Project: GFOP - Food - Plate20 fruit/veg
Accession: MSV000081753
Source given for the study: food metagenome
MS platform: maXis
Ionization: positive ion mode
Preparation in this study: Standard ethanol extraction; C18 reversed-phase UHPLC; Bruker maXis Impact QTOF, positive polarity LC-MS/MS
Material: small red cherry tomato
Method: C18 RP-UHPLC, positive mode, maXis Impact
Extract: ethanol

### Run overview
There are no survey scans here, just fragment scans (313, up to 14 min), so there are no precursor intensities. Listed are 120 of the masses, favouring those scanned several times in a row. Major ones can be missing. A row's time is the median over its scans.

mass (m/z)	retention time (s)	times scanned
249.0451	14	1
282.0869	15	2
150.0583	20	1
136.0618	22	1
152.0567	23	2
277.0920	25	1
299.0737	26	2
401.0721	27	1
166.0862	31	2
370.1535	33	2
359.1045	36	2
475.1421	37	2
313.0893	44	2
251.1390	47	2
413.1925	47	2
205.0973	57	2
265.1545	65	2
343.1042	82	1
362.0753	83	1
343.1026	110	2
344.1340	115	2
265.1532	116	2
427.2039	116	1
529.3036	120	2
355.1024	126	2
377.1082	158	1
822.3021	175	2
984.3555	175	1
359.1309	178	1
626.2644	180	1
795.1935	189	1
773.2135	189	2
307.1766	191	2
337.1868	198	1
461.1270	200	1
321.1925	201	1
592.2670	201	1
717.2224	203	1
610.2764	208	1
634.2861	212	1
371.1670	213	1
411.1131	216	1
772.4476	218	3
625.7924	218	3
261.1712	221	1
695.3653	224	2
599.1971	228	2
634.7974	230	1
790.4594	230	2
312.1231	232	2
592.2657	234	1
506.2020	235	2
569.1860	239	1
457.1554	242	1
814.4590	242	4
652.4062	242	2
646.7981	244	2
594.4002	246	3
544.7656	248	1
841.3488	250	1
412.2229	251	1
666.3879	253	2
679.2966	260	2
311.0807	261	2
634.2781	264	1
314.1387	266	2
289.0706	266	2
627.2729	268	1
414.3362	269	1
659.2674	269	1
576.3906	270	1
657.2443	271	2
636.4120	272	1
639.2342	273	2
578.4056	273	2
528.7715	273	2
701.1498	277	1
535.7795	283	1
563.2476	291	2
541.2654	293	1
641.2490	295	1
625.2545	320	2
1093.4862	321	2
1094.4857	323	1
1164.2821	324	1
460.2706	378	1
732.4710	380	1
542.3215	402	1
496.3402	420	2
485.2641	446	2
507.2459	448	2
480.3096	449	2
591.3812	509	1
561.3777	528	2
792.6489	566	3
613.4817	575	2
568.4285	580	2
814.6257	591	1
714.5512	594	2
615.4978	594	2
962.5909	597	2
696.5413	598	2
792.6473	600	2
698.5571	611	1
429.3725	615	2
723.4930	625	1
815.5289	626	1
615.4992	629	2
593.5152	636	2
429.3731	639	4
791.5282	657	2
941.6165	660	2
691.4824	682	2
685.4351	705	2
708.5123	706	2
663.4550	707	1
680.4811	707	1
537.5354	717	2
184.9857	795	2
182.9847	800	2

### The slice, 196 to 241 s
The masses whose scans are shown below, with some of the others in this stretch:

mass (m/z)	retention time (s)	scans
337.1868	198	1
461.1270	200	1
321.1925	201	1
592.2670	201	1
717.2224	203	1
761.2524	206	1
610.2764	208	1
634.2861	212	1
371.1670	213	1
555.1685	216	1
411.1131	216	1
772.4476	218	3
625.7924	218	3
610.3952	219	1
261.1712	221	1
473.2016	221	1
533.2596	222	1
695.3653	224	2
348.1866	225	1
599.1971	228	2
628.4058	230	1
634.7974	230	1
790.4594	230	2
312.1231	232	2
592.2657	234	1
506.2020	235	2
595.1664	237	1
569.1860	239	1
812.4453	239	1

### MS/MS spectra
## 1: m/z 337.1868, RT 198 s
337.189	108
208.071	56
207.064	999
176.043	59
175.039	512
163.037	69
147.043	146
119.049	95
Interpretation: Tentatively Sinapoylagmatine, COc1cc(C=CC(=O)NCCCCN=C(N)N)cc(OC)c1O (C16H24N4O4, [M+H]+). Confidence 0.66. Class: Cinnamic acids and derivatives.
Peak assignments: m/z 119.049 C8H7O+; m/z 147.043 C7H5N3O+•; m/z 175.039 C10H7O3+; m/z 207.064 C11H11O4+; m/z 208.071 C9H10N3O3+; m/z 337.189 precursor
Ranked candidates for C16H24N4O4 [M+H]+: Sinapoylagmatine, COc1cc(C=CC(=O)NCCCCN=C(N)N)cc(OC)c1O, p=0.66; not listed, p=0.34

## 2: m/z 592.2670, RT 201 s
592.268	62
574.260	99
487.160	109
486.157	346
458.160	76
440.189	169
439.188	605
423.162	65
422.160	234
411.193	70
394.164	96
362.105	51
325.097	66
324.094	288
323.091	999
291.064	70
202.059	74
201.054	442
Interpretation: Best ion formula, uncertain: C32H38N3O8+. Confidence 0.57.
Peak assignments: m/z 201.054 C12H9O3+; m/z 323.091 C19H15O5+; m/z 394.164 C23H24NO5+; m/z 422.160 C24H24NO6+; m/z 439.188 C24H27N2O6+; m/z 458.160 C27H24NO6+; m/z 592.268 precursor

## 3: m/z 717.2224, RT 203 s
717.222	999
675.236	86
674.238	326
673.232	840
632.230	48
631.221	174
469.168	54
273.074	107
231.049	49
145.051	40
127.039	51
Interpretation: C29H42NaO19+; most likely C29H42O19 as [M+Na]+. No structure assigned. Confidence 0.77.
Peak assignments: m/z 127.039 C6H7O3+; m/z 469.168 C20H30NaO11+; m/z 631.221 C26H40NaO16+ loss of C3H2O3; m/z 673.232 C28H42NaO17+ loss of CO2; m/z 717.222 precursor

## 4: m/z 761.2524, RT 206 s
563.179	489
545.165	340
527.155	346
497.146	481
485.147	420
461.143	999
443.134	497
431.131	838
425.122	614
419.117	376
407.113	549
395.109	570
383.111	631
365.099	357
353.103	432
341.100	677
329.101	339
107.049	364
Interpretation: C33H45O20+; most likely C33H44O20 as [M+H]+. No structure assigned.

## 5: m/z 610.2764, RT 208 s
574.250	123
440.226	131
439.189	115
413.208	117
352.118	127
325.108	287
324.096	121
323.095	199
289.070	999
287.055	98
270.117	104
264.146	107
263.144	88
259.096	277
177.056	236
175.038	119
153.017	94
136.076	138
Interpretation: Low-mass fragments fit 136.076 C8H10NO+.

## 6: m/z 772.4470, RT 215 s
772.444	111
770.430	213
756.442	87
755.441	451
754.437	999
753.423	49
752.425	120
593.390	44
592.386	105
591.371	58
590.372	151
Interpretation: Best ion formula, uncertain: C39H66NO14+. Confidence 0.59.
Peak assignments: m/z 592.386 C33H54NO8+; m/z 754.437 C39H64NO13+ loss of H2O; m/z 772.444 precursor

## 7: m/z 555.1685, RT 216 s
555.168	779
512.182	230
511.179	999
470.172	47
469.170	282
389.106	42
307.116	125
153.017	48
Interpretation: C23H32NaO14+; most likely C23H32O14 as [M+Na]+. No structure assigned. Confidence 0.98. Class: Organooxygen compounds.
Peak assignments: m/z 307.116 C14H20NaO6+; m/z 389.106 C14H22NaO11+; m/z 469.170 C22H29O11+ loss of CH3NaO3; m/z 511.179 C22H32NaO12+ loss of CO2; m/z 555.168 precursor

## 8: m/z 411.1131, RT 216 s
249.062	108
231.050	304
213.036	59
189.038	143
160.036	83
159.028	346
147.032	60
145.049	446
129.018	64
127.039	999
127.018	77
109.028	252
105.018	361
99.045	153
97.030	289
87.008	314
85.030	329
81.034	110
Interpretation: Best ion formula, uncertain: C15H23O13+. Confidence 0.80.
Peak assignments: m/z 81.034 C5H5O+; m/z 87.008 C3H3O3+; m/z 99.045 C5H7O2+; m/z 105.018 C3H5O4+; m/z 109.028 C6H5O2+; m/z 127.039 C6H7O3+; m/z 129.018 C5H5O4+; m/z 145.049 C6H9O4+; m/z 159.028 C6H7O5+; m/z 231.050 C9H11O7+
Ranked candidates for C15H24O14 [M+H-H2O]+: O=C(O)CC(=O)OCC1OC(OC2C(CO)OC(O)C(O)C2O)C(O)C(O)C1O (in silico), p=0.11; O=C(O)CC(=O)OCC1OC(OCC2OC(O)C(O)C(O)C2O)C(O)C(O)C1O (in silico), p=0.06; not listed, p=0.83

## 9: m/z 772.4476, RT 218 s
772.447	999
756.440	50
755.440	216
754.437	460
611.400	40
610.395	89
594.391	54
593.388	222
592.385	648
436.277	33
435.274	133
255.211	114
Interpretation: C39H66NO14+; most likely C39H65NO14 as [M+H]+. No structure assigned. Confidence 0.84. Class: Steroids and steroid derivatives.
Peak assignments: m/z 255.211 C19H27+; m/z 435.274 C25H39O6+; m/z 592.385 C33H54NO8+; m/z 610.395 C33H56NO9+; m/z 754.437 C39H64NO13+ loss of H2O; m/z 772.447 precursor

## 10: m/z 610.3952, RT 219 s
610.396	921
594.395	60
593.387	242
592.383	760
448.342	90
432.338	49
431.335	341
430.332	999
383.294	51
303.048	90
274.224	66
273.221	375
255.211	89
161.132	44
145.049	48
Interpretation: C33H56NO9+; most likely C33H55NO9 as [M+H]+. No structure assigned. Confidence 0.97.
Peak assignments: m/z 145.049 C6H9O4+; m/z 161.132 C12H17+; m/z 255.211 C19H27+; m/z 273.221 C19H29O+; m/z 383.294 C26H39O2+; m/z 430.332 C27H44NO3+; m/z 448.342 C27H46NO4+; m/z 592.383 C33H54NO8+ loss of H2O; m/z 610.396 precursor
Ranked candidates for C33H55NO9 [M+H]+: CC1C2C(CC3C4CCC5CC(OC6OC(CO)C(O)C(O)C6O)CCC5(C)C4CCC32C)OC12NCC(CO)CC2O (in silico), p=0.16; CC1C2C(CC3C4CCC5CC(O)CCC5(C)C4CCC32C)OC12NCC(CO)CC2OC1OC(CO)C(O)C(O)C1O (in silico), p=0.04; not listed, p=0.80

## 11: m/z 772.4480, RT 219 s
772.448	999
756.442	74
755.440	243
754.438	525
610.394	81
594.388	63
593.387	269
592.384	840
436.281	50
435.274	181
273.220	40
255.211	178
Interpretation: C39H66NO14+; most likely C39H65NO14 as [M+H]+. No structure assigned. Confidence 0.84.
Peak assignments: m/z 255.211 C19H27+; m/z 273.220 C19H29O+; m/z 435.274 C25H39O6+; m/z 592.384 C33H54NO8+; m/z 610.394 C33H56NO9+; m/z 754.438 C39H64NO13+ loss of H2O; m/z 772.448 precursor

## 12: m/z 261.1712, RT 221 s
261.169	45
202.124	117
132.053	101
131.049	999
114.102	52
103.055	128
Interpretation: C14H21N4O+; most likely C14H20N4O as [M+H]+. No structure assigned. Confidence 0.98.
Peak assignments: m/z 103.055 C8H7+; m/z 114.102 C5H12N3+; m/z 131.049 C9H7O+; m/z 261.169 precursor
Ranked candidates for C14H20N4O [M+H]+: N-[4-(diaminomethylideneamino)butyl]-3-phenylprop-2-enamide, N=C(N)NCCCCNC(=O)C=Cc1ccccc1 (in silico), p=0.23; not listed, p=0.77

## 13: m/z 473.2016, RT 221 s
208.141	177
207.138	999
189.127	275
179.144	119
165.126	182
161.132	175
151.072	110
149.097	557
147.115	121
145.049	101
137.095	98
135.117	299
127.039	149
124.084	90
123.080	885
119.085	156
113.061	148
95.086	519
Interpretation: C22H33O11+; most likely C22H32O11 as [M+H]+. No structure assigned. Confidence 0.91.
Peak assignments: m/z 95.086 C7H11+; m/z 119.085 C9H11+; m/z 123.080 C8H11O+; m/z 127.039 C6H7O3+; m/z 135.117 C10H15+; m/z 145.049 C6H9O4+; m/z 161.132 C12H17+; m/z 189.127 C13H17O+; m/z 207.138 C13H19O2+

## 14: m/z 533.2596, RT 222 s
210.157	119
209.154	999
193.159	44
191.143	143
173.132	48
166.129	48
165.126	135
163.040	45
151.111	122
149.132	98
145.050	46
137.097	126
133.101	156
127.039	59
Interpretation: C25H41O12+; most likely C25H40O12 as [M+H]+. No structure assigned. Confidence 0.96. Class: Fatty Acyls.
Peak assignments: m/z 127.039 C6H7O3+; m/z 133.101 C10H13+; m/z 145.050 C6H9O4+; m/z 149.132 C11H17+; m/z 151.111 C10H15O+; m/z 165.126 C11H17O+; m/z 173.132 C13H17+; m/z 191.143 C13H19O+; m/z 193.159 C13H21O+; m/z 209.154 C13H21O2+

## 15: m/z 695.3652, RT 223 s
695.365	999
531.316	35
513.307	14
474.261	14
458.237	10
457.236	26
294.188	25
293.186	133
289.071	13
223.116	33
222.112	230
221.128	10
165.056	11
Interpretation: C37H51N4O9+; most likely C37H50N4O9 as [M+H]+. No structure assigned. Confidence 0.99. Class: Phenols.
Peak assignments: m/z 221.128 C12H17N2O2+; m/z 222.112 C12H16NO3+; m/z 293.186 C16H25N2O3+; m/z 457.236 C30H33O4+; m/z 513.307 C28H41N4O5+; m/z 531.316 C28H43N4O6+; m/z 695.365 precursor
Ranked candidates for C37H50N4O9 [M+H]+: NCCCN(CCCCN(CCCNC(=O)CCc1ccc(O)c(O)c1)C(=O)CCc1ccc(O)c(O)c1)C(=O)CCc1ccc(O)c(O)c1, p=0.19; O=C(CCc1ccc(O)c(O)c1)NCCCNCCCCN(CCCNC(=O)CCc1ccc(O)c(O)c1)C(=O)CCc1ccc(O)c(O)c1 (in silico), p=0.19; not listed, p=0.62

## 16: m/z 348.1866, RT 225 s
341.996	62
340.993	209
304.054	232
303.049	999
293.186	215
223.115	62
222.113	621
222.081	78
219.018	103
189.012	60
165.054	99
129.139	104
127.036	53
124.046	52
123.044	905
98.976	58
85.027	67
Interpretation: Low-mass fragments fit 129.139 C7H17N2+, 123.044 C7H7O2+.

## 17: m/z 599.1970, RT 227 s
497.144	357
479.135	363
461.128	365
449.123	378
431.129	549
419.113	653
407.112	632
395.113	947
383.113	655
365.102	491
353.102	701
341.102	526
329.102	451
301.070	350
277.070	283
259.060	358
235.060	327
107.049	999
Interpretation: Likely Phloretin + C-Hex, C-Hex, O=C(CCc1ccc(O)cc1)c1c(O)c(C2OC(CO)C(O)C(O)C2O)c(O)c(C2OC(CO)C(O)C(O)C2O)c1O (C27H34O15, [M+H]+). Confidence 0.76. Class: Linear 1,3-diarylpropanoids.
Peak assignments: m/z 107.049 C7H7O+ hydroxybenzyl; m/z 235.060 C12H11O5+; m/z 259.060 C14H11O5+; m/z 277.070 C14H13O6+; m/z 301.070 C16H13O6+; m/z 329.102 C18H17O6+; m/z 341.102 C19H17O6+; m/z 419.113 C24H19O7+; m/z 449.123 C25H21O8+; m/z 461.128 C19H25O13+; m/z 497.144 C26H25O10+
Ranked candidates for C27H34O15 [M+H]+: Phloretin + C-Hex, C-Hex, O=C(CCc1ccc(O)cc1)c1c(O)c(C2OC(CO)C(O)C(O)C2O)c(O)c(C2OC(CO)C(O)C(O)C2O)c1O, p=0.76; O=C(CCc1cc(C2OC(CO)C(O)C(O)C2O)c(O)c(C2OC(CO)C(O)C(O)C2O)c1)c1c(O)cc(O)cc1O, p=0.04; not listed, p=0.20

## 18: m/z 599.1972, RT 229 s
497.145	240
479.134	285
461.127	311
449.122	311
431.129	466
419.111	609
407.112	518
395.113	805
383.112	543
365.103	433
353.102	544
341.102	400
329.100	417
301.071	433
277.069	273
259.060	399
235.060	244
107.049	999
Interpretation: Likely Phloretin + C-Hex, C-Hex, O=C(CCc1ccc(O)cc1)c1c(O)c(C2OC(CO)C(O)C(O)C2O)c(O)c(C2OC(CO)C(O)C(O)C2O)c1O (C27H34O15, [M+H]+).

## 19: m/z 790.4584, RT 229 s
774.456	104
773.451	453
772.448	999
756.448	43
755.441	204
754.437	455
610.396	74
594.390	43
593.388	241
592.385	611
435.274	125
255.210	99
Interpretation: Neutral losses: H2O to 772.448, 2 H2O to 754.437.

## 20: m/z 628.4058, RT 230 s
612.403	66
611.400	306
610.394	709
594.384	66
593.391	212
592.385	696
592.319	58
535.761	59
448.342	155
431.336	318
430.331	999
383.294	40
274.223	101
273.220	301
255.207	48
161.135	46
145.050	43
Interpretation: Neutral losses: H2O to 610.394, 2 H2O to 592.385, C6H12O6 to 448.342.

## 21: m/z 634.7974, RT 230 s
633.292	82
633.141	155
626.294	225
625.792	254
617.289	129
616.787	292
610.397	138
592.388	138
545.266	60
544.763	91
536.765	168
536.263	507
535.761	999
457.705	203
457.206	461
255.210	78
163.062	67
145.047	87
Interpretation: Neutral losses: H2O to 616.787.

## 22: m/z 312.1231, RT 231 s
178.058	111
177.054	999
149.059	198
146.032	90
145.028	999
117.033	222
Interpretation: Composition C18H18NO4+; not identified further. Confidence 1.00.
Peak assignments: m/z 117.033 C8H5O+; m/z 145.028 C9H5O2+; m/z 149.059 C9H9O2+; m/z 177.054 C10H9O3+

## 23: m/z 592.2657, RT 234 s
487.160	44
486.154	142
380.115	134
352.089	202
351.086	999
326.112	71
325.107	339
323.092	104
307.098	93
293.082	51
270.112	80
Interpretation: C32H38N3O8+; most likely C32H37N3O8 as [M+H]+. No structure assigned. Confidence 0.86.
Peak assignments: m/z 270.112 C16H16NO3+; m/z 323.092 C19H15O5+; m/z 325.107 C19H17O5+; m/z 351.086 C20H15O6+
Ranked candidates for C32H37N3O8 [M+H]+: COc1cc(C2Oc3c(OC)cc(C=CC(=O)NCCCCN)cc3C2C(=O)NCC(O)c2ccc(O)cc2)ccc1O (in silico), p=0.13; not listed, p=0.87

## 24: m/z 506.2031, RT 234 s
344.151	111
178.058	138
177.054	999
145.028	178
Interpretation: Composition C25H32NO10+; not identified further. Confidence 0.99. Class: Organooxygen compounds.
Peak assignments: m/z 145.028 C9H5O2+; m/z 177.054 C10H9O3+

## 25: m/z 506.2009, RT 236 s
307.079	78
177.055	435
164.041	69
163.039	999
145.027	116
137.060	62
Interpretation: [M+NH4]+ of C25H28O10; a weak lead is C=CCc1ccc(OC2OC(COC(=O)C=Cc3ccc(O)c(O)c3)C(O)C(O)C2O)c(OC)c1 or something close to it. Confidence 0.51. Class: Organooxygen compounds.
Peak assignments: m/z 137.060 C8H9O2+; m/z 163.039 C9H7O3+; m/z 177.055 C10H9O3+
Ranked candidates for C25H28O10 [M+NH4]+: C=CCc1ccc(OC2OC(COC(=O)C=Cc3ccc(O)c(O)c3)C(O)C(O)C2O)c(OC)c1, p=0.40; not listed, p=0.60

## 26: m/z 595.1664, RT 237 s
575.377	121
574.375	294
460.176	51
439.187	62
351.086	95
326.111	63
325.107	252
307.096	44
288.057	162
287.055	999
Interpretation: Composition C27H31O15+; not identified further. Confidence 1.00.
Peak assignments: m/z 287.055 C15H11O6+; m/z 307.096 C19H15O4+; m/z 325.107 C19H17O5+; m/z 351.086 C20H15O6+

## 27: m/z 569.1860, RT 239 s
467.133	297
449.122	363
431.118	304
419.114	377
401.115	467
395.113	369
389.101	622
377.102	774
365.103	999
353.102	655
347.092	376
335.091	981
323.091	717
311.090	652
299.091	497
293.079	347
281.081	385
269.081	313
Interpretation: C26H33O14+; most likely C26H32O14 as [M+H]+. No structure assigned. Much of the strong signal is not assigned to this ion.

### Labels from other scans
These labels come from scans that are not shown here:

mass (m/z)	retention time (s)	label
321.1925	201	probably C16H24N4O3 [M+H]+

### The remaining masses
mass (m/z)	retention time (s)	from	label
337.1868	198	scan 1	tentatively Sinapoylagmatine, C16H24N4O4 [M+H]+
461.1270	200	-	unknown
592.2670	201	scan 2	tentatively C32H38N3O8+
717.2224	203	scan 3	probably C29H42O19 [M+Na]+
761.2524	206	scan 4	probably C33H44O20 [M+H]+
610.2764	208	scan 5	unknown
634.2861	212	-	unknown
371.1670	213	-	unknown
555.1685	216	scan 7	probably C23H32O14 [M+Na]+
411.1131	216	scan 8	tentatively C15H23O13+
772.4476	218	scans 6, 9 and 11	probably C39H65NO14 [M+H]+
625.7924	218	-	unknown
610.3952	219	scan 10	probably C33H55NO9 [M+H]+
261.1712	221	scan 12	probably C14H20N4O [M+H]+
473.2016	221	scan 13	probably C22H32O11 [M+H]+
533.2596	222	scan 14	probably C25H40O12 [M+H]+
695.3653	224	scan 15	probably C37H50N4O9 [M+H]+
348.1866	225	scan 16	unknown
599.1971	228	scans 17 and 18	likely Phloretin + C-Hex, C-Hex, C27H34O15 [M+H]+
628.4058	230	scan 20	unknown
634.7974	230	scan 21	unknown
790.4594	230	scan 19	unknown
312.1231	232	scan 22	C18H18NO4+
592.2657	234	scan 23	probably C32H37N3O8 [M+H]+
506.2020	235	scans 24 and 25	tentatively C=CCc1ccc(OC2OC(COC(=O)C=Cc3ccc(O)c(O)c3)C(O)C(O)C2O)c(OC)c1 or an isomer, C25H28O10 [M+NH4]+
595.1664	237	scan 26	C27H31O15+
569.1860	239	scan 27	probably C26H32O14 [M+H]+ (the spectrum may be mixed)
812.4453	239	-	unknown